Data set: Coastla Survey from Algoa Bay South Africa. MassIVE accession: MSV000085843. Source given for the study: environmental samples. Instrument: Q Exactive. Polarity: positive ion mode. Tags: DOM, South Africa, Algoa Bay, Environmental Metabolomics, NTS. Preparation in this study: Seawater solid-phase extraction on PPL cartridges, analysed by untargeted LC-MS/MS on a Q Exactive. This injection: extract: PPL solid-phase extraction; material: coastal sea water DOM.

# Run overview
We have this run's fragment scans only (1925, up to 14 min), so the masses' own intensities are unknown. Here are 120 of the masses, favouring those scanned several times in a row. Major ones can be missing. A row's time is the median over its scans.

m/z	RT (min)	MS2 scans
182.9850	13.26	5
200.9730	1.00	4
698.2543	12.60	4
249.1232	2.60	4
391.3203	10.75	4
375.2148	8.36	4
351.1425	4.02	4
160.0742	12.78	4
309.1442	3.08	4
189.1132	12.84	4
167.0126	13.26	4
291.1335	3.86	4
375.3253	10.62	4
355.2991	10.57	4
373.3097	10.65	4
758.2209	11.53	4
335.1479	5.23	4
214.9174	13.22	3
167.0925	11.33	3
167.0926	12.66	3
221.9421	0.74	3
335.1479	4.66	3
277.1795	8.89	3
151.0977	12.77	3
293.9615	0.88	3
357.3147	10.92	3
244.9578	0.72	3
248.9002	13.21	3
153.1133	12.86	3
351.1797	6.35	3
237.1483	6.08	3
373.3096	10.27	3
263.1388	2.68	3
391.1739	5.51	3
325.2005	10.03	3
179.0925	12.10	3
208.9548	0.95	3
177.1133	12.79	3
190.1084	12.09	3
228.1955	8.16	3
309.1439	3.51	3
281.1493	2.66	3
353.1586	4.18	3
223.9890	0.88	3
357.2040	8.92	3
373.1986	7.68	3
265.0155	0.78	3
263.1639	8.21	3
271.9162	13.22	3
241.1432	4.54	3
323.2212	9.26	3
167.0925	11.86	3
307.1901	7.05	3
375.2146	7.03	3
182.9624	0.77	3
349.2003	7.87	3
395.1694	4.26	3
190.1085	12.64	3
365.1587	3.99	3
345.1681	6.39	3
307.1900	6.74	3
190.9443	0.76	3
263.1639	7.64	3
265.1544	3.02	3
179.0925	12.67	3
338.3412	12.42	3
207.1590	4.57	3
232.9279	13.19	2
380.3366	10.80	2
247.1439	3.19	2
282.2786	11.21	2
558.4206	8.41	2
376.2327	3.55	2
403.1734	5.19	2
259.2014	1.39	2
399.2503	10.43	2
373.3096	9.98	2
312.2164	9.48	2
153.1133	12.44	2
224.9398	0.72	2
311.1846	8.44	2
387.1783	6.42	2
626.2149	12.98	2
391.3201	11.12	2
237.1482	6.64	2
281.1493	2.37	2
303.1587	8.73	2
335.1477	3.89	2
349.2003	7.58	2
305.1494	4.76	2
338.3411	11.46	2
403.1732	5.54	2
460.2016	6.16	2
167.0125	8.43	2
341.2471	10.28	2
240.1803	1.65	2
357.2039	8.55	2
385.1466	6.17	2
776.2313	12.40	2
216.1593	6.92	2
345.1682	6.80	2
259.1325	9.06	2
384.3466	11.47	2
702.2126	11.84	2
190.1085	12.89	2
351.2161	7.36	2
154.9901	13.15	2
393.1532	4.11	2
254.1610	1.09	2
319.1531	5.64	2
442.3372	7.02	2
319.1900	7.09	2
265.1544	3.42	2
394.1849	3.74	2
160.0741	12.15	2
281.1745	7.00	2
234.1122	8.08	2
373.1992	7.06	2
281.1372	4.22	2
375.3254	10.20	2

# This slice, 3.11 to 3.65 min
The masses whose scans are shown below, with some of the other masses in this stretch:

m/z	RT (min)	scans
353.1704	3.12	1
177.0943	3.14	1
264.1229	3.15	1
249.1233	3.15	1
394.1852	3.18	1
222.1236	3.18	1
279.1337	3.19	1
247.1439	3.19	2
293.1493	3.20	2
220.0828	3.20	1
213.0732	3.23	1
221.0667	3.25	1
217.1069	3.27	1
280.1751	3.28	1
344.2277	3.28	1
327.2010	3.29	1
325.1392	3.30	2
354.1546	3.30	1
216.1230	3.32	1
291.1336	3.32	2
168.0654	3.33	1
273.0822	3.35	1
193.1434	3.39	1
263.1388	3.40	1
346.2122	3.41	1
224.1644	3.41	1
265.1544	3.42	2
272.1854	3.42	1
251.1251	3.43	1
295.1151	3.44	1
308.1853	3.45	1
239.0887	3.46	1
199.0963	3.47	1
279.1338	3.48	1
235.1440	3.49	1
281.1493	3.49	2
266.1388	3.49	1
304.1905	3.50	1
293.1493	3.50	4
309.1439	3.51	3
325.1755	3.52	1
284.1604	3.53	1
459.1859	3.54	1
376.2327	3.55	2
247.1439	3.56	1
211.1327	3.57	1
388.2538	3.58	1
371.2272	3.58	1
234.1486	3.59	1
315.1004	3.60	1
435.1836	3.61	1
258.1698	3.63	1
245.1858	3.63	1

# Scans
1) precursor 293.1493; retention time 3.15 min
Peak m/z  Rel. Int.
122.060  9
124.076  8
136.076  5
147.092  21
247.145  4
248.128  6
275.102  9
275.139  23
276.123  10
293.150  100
Composition C15H21N2O4+; not identified further.
Annotated peaks: 293.150 C15H21N2O4+ precursor | 276.123 C15H18NO4+ | 275.139 C15H19N2O3+ | 248.128 C14H18NO3+ | 247.145 C14H19N2O2+ | 147.092 C9H11N2+ | 136.076 C8H10NO+ | 124.076 C7H10NO+ | 122.060 C7H8NO+

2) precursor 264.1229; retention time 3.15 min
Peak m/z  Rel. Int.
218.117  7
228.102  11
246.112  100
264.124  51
Composition C14H18NO4+; not identified further.
Annotated peaks: 264.124 C14H18NO4+ precursor | 246.112 C14H16NO3+ | 228.102 C14H14NO2+

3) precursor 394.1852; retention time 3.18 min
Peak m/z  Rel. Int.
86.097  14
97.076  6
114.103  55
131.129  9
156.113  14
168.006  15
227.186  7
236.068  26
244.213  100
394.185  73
Low-mass fragments fit 156.113 C7H14N3O+, 131.129 C5H15N4+, 114.103 C5H12N3+, 97.076 C5H9N2+, 86.097 C5H12N+.

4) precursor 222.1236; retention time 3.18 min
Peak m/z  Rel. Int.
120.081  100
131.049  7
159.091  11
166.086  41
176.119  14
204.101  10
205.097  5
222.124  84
Composition C11H16N3O2+; not identified further. Likely class: Carboxylic acids and derivatives.
Annotated peaks: 222.124 C11H16N3O2+ precursor | 205.097 C11H13N2O2+ | 176.119 C10H14N3+ | 166.086 C9H12NO2+ | 159.091 C10H11N2+ | 131.049 C9H7O+ | 120.081 C8H10N+

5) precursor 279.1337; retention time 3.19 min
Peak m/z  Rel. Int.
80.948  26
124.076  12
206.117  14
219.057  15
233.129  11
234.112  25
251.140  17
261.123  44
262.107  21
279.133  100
Ion formula probably C14H19N2O4+.
Annotated peaks: 279.133 C14H19N2O4+ precursor | 262.107 C14H16NO4+ | 261.123 C14H17N2O3+ | 251.140 C13H19N2O3+ | 234.112 C13H16NO3+ | 233.129 C13H17N2O2+ | 206.117 C12H16NO2+ | 124.076 C7H10NO+

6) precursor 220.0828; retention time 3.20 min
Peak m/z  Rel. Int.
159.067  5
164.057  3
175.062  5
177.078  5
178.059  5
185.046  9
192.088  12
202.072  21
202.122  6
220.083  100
Ion C9H10N5O2+, likely [M+H]+ of C9H9N5O2; structure open. Likely class: Pteridines and derivatives.
Annotated peaks: 220.083 C9H10N5O2+ precursor | 202.072 C9H8N5O+ | 192.088 C8H10N5O+ | 185.046 C9H5N4O+ | 177.078 C8H9N4O+ | 175.062 C8H7N4O+ | 164.057 C6H6N5O+ | 159.067 C8H7N4+

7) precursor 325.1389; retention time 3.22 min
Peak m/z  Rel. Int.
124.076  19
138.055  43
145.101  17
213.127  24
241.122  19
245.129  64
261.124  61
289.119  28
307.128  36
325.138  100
Composition C15H21N2O6+; not identified further.
Annotated peaks: 325.138 C15H21N2O6+ precursor | 289.119 C15H17N2O4+ | 261.124 C14H17N2O3+ | 245.129 C14H17N2O2+ | 138.055 C7H8NO2+ | 124.076 C7H10NO+

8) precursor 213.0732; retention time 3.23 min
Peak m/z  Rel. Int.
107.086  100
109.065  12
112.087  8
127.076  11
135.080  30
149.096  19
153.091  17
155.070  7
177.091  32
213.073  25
Ion C8H14NaO5+, likely [M+Na]+ of C8H14O5; structure open.
Annotated peaks: 213.073 C8H14NaO5+ precursor | 155.070 C8H11O3+ | 127.076 C7H11O2+ | 109.065 C7H9O+

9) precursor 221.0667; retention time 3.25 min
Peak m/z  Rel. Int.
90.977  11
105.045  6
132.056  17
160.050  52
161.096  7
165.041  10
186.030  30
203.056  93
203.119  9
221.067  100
[M+H]+ of C9H8N4O3. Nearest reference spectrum 6-propionylpteridine-2,4(1H,3H)-dione, c12ncc(C(=O)CC)nc1c(=O)[nH]c(=O)[nH]2; the fit is partial, so an isomer is as likely. (Organoheterocyclic compounds > Pteridines and derivatives).
Annotated peaks: 221.067 C9H9N4O3+ precursor | 203.056 C9H7N4O2+ | 165.041 C6H5N4O2+ | 160.050 C8H6N3O+ | 132.056 C7H6N3+ | 105.045 C6H5N2+

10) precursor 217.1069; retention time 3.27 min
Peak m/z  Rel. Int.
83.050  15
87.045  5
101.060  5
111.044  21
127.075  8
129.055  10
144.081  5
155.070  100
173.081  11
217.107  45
Composition C10H17O5+; not identified further.
Annotated peaks: 217.107 C10H17O5+ precursor | 173.081 C8H13O4+ | 155.070 C8H11O3+ | 129.055 C6H9O3+ | 127.075 C7H11O2+ | 111.044 C6H7O2+ | 101.060 C5H9O2+ | 87.045 C4H7O2+ | 83.050 C5H7O+

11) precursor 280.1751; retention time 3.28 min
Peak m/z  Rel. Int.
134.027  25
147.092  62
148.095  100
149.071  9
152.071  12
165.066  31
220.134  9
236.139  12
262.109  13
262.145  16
Ion formula probably C12H26NO6+. This spectrum alone may not be enough to confirm it.

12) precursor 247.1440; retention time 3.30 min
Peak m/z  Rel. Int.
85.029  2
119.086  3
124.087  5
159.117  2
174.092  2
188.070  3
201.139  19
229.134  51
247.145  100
Composition C14H19N2O2+; not identified further.
Annotated peaks: 247.145 C14H19N2O2+ precursor | 229.134 C14H17N2O+ | 201.139 C13H17N2+ | 174.092 C11H12NO+ | 119.086 C9H11+ | 85.029 C4H5O2+

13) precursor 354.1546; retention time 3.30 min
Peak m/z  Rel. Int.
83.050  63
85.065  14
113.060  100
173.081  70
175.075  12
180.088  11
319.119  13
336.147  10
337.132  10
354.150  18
Composition C17H24NO7+; not identified further.
Annotated peaks: 319.119 C17H19O6+ | 180.088 C6H14NO5+ | 175.075 C11H11O2+ | 173.081 C8H13O4+ | 113.060 C6H9O2+ | 85.065 C5H9O+ | 83.050 C5H7O+

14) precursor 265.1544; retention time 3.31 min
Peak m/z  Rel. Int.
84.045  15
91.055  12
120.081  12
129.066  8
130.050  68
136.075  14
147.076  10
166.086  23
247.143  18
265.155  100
Composition C14H21N2O3+; not identified further.
Annotated peaks: 265.155 C14H21N2O3+ precursor | 166.086 C9H12NO2+ | 147.076 C5H11N2O3+ | 136.075 C8H10NO+ | 130.050 C5H8NO3+ | 129.066 C5H9N2O2+ | 120.081 C8H10N+ | 91.055 C7H7+ | 84.045 C4H6NO+

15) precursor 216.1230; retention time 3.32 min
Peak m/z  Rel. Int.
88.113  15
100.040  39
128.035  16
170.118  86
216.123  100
Ion C10H18NO4+, likely [M+H]+ of C10H17NO4; structure open.
Annotated peaks: 216.123 C10H18NO4+ precursor | 170.118 C9H16NO2+ | 128.035 C5H6NO3+ | 100.040 C4H6NO2+ | 88.113 C5H14N+

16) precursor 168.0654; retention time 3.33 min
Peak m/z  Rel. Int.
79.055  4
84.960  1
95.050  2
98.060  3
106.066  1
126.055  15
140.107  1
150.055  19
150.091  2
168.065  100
Composition C8H10NO3+; not identified further.
Annotated peaks: 168.065 C8H10NO3+ precursor | 150.055 C8H8NO2+ | 126.055 C6H8NO2+ | 106.066 C7H8N+ | 98.060 C5H8NO+ | 95.050 C6H7O+ | 79.055 C6H7+

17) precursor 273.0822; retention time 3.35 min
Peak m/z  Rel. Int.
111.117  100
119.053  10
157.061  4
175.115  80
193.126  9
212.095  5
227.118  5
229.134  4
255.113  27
Tentative formulas, best first: C9H21O5S2+, score 0.08.

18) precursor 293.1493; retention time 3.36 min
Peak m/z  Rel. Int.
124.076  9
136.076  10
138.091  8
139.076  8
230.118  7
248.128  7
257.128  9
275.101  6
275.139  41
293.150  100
Composition C15H21N2O4+; not identified further.
Annotated peaks: 293.150 C15H21N2O4+ precursor | 275.139 C15H19N2O3+ | 257.128 C15H17N2O2+ | 248.128 C14H18NO3+ | 230.118 C14H16NO2+ | 139.076 C8H11O2+ | 138.091 C8H12NO+ | 136.076 C8H10NO+ | 124.076 C7H10NO+

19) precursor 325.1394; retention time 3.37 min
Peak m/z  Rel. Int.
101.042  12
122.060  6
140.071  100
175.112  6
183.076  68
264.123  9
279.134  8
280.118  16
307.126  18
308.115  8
Ion C15H21N2O6+, likely [M+H]+ of C15H20N2O6; structure open.
Annotated peaks: 280.118 C14H18NO5+ | 279.134 C14H19N2O4+ | 264.123 C14H18NO4+ | 183.076 C8H11N2O3+ | 175.112 C12H15O+ | 140.071 C7H10NO2+ | 122.060 C7H8NO+

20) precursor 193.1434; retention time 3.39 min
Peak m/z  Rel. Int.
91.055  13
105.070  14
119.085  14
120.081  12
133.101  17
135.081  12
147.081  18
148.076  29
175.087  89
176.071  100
Low-mass fragments fit 120.081 C8H10N+.

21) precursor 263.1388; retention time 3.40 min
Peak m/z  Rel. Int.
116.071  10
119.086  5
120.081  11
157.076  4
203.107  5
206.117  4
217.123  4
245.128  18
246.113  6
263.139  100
Ion formula probably C14H19N2O3+.
Annotated peaks: 263.139 C14H19N2O3+ precursor | 246.113 C14H16NO3+ | 245.128 C14H17N2O2+ | 206.117 C12H16NO2+ | 203.107 C13H15O2+ | 157.076 C10H9N2+ | 120.081 C8H10N+ | 119.086 C9H11+ | 116.071 C5H10NO2+

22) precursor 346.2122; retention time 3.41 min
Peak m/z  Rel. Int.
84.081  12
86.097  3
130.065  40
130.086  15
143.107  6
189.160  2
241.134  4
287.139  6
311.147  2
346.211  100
Ion formula probably C19H28N3O3+.
Annotated peaks: 346.211 C19H28N3O3+ precursor | 287.139 C16H19N2O3+ | 241.134 C15H17N2O+ | 189.160 C9H21N2O2+ | 143.107 C8H15O2+ | 130.086 C6H12NO2+ | 130.065 C9H8N+ | 86.097 C5H12N+ | 84.081 C5H10N+
Structure candidates for C19H28N3O3 [M]+, most likely first: C[N+](C)(C)CCCCC(NC(=O)Cc1c[nH]c2ccccc12)C(=O)O (in silico) (0.13) | C[N+](C)(C)C(CCCCNC(=O)Cc1c[nH]c2ccccc12)C(=O)O (in silico) (0.03) | other (0.84)

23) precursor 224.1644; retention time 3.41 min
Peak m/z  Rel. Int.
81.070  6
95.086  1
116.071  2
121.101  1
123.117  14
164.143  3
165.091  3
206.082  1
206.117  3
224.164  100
Ion formula probably C13H22NO2+.
Annotated peaks: 224.164 C13H22NO2+ precursor | 165.091 C10H13O2+ | 164.143 C11H18N+ | 123.117 C9H15+ | 116.071 C5H10NO2+ | 95.086 C7H11+ | 81.070 C6H9+

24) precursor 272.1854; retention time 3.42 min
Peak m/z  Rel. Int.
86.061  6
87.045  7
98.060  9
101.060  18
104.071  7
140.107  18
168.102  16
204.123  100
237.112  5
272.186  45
Ion formula probably C14H26NO4+.
Annotated peaks: 272.186 C14H26NO4+ precursor | 204.123 C9H18NO4+ | 168.102 C9H14NO2+ | 140.107 C8H14NO+ | 104.071 C4H10NO2+ | 101.060 C5H9O2+ | 98.060 C5H8NO+ | 87.045 C4H7O2+ | 86.061 C4H8NO+

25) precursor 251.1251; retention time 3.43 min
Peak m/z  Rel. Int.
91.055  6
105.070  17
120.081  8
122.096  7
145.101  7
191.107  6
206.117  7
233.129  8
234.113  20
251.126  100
Low-mass fragments fit 122.096 C8H12N+, 120.081 C8H10N+.

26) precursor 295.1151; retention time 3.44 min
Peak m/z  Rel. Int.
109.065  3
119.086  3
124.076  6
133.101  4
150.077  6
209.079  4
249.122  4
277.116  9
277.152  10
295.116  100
Low-mass fragments fit 150.077 C6H8N5+, 124.076 C7H10NO+, 119.086 C9H11+, 109.065 C7H9O+.

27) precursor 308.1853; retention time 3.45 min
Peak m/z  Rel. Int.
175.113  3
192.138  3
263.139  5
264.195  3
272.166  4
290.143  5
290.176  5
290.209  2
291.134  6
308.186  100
Composition C17H26NO4+; not identified further.
Annotated peaks: 308.186 C17H26NO4+ precursor | 290.176 C17H24NO3+ | 272.166 C17H22NO2+ | 192.138 C12H18NO+ | 175.113 C12H15O+

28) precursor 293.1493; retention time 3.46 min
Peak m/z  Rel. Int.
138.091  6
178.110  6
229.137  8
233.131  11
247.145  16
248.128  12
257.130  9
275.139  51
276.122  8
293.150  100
Composition C15H21N2O4+; not identified further.
Annotated peaks: 293.150 C15H21N2O4+ precursor | 275.139 C15H19N2O3+ | 248.128 C14H18NO3+ | 247.145 C14H19N2O2+ | 178.110 C10H14N2O+• | 138.091 C8H12NO+

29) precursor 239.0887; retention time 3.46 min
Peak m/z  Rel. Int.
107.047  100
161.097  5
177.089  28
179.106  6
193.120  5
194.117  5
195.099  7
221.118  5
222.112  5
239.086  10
Ion C10H16NaO5+, likely [M+Na]+ of C10H16O5; structure open.
Annotated peaks: 195.099 C9H16NaO3+ | 177.089 C9H14NaO2+ | 107.047 C5H8NaO+

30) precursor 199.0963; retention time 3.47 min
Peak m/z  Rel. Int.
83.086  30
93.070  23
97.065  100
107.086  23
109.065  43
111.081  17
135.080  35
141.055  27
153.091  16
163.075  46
Ion C10H15O4+, likely [M+H]+ of C10H14O4; structure open.
Annotated peaks: 163.075 C10H11O2+ | 153.091 C9H13O2+ | 141.055 C7H9O3+ | 111.081 C7H11O+ | 109.065 C7H9O+ | 107.086 C8H11+ | 97.065 C6H9O+ | 93.070 C7H9+ | 83.086 C6H11+

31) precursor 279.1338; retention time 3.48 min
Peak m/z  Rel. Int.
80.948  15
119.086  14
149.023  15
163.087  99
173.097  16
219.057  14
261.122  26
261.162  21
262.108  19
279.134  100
Ion formula probably C14H19N2O4+. Another ion of the same compound would help confirm this.
Annotated peaks: 279.134 C14H19N2O4+ precursor | 262.108 C14H16NO4+ | 173.097 C12H13O+ | 163.087 C9H11N2O+ | 149.023 C8H5O3+ | 119.086 C9H11+

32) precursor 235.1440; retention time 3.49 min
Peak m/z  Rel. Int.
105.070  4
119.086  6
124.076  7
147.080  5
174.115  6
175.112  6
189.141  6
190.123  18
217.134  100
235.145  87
Composition C13H19N2O2+; not identified further.
Annotated peaks: 235.145 C13H19N2O2+ precursor | 217.134 C13H17N2O+ | 190.123 C12H16NO+ | 175.112 C12H15O+ | 147.080 C10H11O+ | 124.076 C7H10NO+ | 119.086 C9H11+ | 105.070 C8H9+

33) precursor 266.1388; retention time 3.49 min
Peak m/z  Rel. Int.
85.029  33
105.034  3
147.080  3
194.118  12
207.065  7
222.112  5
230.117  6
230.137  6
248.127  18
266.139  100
Composition C14H20NO4+; not identified further.
Annotated peaks: 266.139 C14H20NO4+ precursor | 230.117 C14H16NO2+ | 222.112 C12H16NO3+ | 207.065 C11H11O4+ | 194.118 C11H16NO2+ | 147.080 C10H11O+ | 105.034 C7H5O+ | 85.029 C4H5O2+

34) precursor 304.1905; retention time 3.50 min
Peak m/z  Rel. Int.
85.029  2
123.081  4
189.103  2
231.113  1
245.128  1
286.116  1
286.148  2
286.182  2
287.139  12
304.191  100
Low-mass fragments fit 123.081 C8H11O+, 85.029 C4H5O2+.

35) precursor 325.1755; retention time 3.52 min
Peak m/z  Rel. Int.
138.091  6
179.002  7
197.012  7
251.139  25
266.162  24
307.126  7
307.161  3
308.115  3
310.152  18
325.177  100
Ion formula probably C16H25N2O5+. This spectrum alone may not be enough to confirm it.
Annotated peaks: 325.177 C16H25N2O5+ precursor | 310.152 C15H22N2O5+• | 266.162 C14H22N2O3+• | 251.139 C13H19N2O3+ | 138.091 C8H12NO+

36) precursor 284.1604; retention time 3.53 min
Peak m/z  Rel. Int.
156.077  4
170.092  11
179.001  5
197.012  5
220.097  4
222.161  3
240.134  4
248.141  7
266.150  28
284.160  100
Ion formula probably C13H22N3O4+.
Annotated peaks: 284.160 C13H22N3O4+ precursor | 266.150 C13H20N3O3+ | 248.141 C13H18N3O2+ | 240.134 C11H18N3O3+ | 222.161 C12H20N3O+ | 220.097 C12H14NO3+ | 170.092 C7H12N3O2+ | 156.077 C6H10N3O2+

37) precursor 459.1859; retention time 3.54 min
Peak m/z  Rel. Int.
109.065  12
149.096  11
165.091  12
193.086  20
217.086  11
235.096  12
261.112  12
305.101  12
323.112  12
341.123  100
Ion formula probably C21H31O11+.
Annotated peaks: 341.123 C16H21O8+ | 323.112 C16H19O7+ | 261.112 C15H17O4+ | 217.086 C13H13O3+ | 193.086 C11H13O3+ | 165.091 C10H13O2+ | 149.096 C10H13O+ | 109.065 C7H9O+

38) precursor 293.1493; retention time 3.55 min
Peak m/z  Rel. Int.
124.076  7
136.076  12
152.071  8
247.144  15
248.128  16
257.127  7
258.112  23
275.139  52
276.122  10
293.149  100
Ion C15H21N2O4+, likely [M+H]+ of C15H20N2O4; structure open.
Annotated peaks: 293.149 C15H21N2O4+ precursor | 275.139 C15H19N2O3+ | 258.112 C15H16NO3+ | 248.128 C14H18NO3+ | 247.144 C14H19N2O2+ | 152.071 C8H10NO2+ | 136.076 C8H10NO+ | 124.076 C7H10NO+
Structure candidates for C15H20N2O4 [M+H]+, most likely first: Bripiodionen, CC(C)C1OC(=C2C(=O)C(CC(N)=O)N=C2O)C=CC1C (0.06) | Epiderstatin, CC1CC(C)C(O)=NC1=CC(=O)CC1CC(=O)N=C(O)C1 (0.05) | other (0.89)

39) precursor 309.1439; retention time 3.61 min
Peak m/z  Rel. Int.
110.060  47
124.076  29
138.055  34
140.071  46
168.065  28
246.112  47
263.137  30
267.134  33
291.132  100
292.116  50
Mass differences fit C2H2O to 267.134. Low-mass fragments fit 168.065 C8H10NO3+, 140.071 C7H10NO2+, 138.055 C7H8NO2+, 124.076 C7H10NO+, 110.060 C6H8NO+.

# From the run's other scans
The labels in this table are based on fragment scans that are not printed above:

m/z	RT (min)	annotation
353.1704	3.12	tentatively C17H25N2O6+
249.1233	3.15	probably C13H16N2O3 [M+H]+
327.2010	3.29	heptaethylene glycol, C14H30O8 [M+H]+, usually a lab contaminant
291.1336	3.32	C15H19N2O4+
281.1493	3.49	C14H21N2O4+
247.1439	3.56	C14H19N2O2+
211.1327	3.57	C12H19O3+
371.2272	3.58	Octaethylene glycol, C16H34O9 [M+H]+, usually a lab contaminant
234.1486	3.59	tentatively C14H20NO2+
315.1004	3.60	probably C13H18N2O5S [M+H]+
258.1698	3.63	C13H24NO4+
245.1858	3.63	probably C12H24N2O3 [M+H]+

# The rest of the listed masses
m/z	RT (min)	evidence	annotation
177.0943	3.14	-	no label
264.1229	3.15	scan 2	C14H18NO4+
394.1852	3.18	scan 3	no label
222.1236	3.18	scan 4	C11H16N3O2+
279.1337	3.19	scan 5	tentatively C14H19N2O4+
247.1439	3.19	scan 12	C14H19N2O2+
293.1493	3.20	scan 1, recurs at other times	C15H21N2O4+ (perhaps background, or a peak's tail)
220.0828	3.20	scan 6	probably C9H9N5O2 [M+H]+
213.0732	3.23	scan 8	probably C8H14O5 [M+Na]+
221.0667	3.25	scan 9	tentatively 6-propionylpteridine-2,4(1H,3H)-dione or an isomer, C9H8N4O3 [M+H]+
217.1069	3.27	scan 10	C10H17O5+
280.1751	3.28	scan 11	tentatively C12H26NO6+
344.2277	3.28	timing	probably [M+NH4]+ of the molecule that gives 327.2010 (heptaethylene glycol), usually a lab contaminant
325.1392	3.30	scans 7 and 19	probably C15H20N2O6 [M+H]+
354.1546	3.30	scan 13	C17H24NO7+
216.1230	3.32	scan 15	probably C10H17NO4 [M+H]+
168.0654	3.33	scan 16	C8H10NO3+
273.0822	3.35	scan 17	no label
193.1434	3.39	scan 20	no label
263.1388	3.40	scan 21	tentatively C14H19N2O3+
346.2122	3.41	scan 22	tentatively C19H28N3O3+
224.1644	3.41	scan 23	tentatively C13H22NO2+
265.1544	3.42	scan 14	C14H21N2O3+
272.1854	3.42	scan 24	tentatively C14H26NO4+
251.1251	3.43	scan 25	no label
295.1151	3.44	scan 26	no label
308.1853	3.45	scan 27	C17H26NO4+
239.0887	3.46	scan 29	probably C10H16O5 [M+Na]+
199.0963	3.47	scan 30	probably C10H14O4 [M+H]+
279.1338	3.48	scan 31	tentatively C14H19N2O4+
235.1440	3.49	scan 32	C13H19N2O2+
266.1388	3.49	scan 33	C14H20NO4+
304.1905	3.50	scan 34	no label
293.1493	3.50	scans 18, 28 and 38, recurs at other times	probably C15H20N2O4 [M+H]+ (perhaps background, or a peak's tail)
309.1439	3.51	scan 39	no label
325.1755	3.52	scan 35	tentatively C16H25N2O5+
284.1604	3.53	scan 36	tentatively C13H22N3O4+
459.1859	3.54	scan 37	tentatively C21H31O11+
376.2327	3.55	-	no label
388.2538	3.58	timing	probably [M+NH4]+ of the molecule that gives 371.2272 (Octaethylene glycol), usually a lab contaminant
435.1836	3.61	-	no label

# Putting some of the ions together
- At 3.29 min, 2 masses probably come from one molecule, heptaethylene glycol (C14H30O8), usually a lab contaminant: 327.2010 [M+H]+ and 344.2277 [M+NH4]+.
- At 3.58 min, 2 masses probably come from one molecule, Octaethylene glycol (C16H34O9), usually a lab contaminant: 371.2272 [M+H]+ and 388.2538 [M+NH4]+.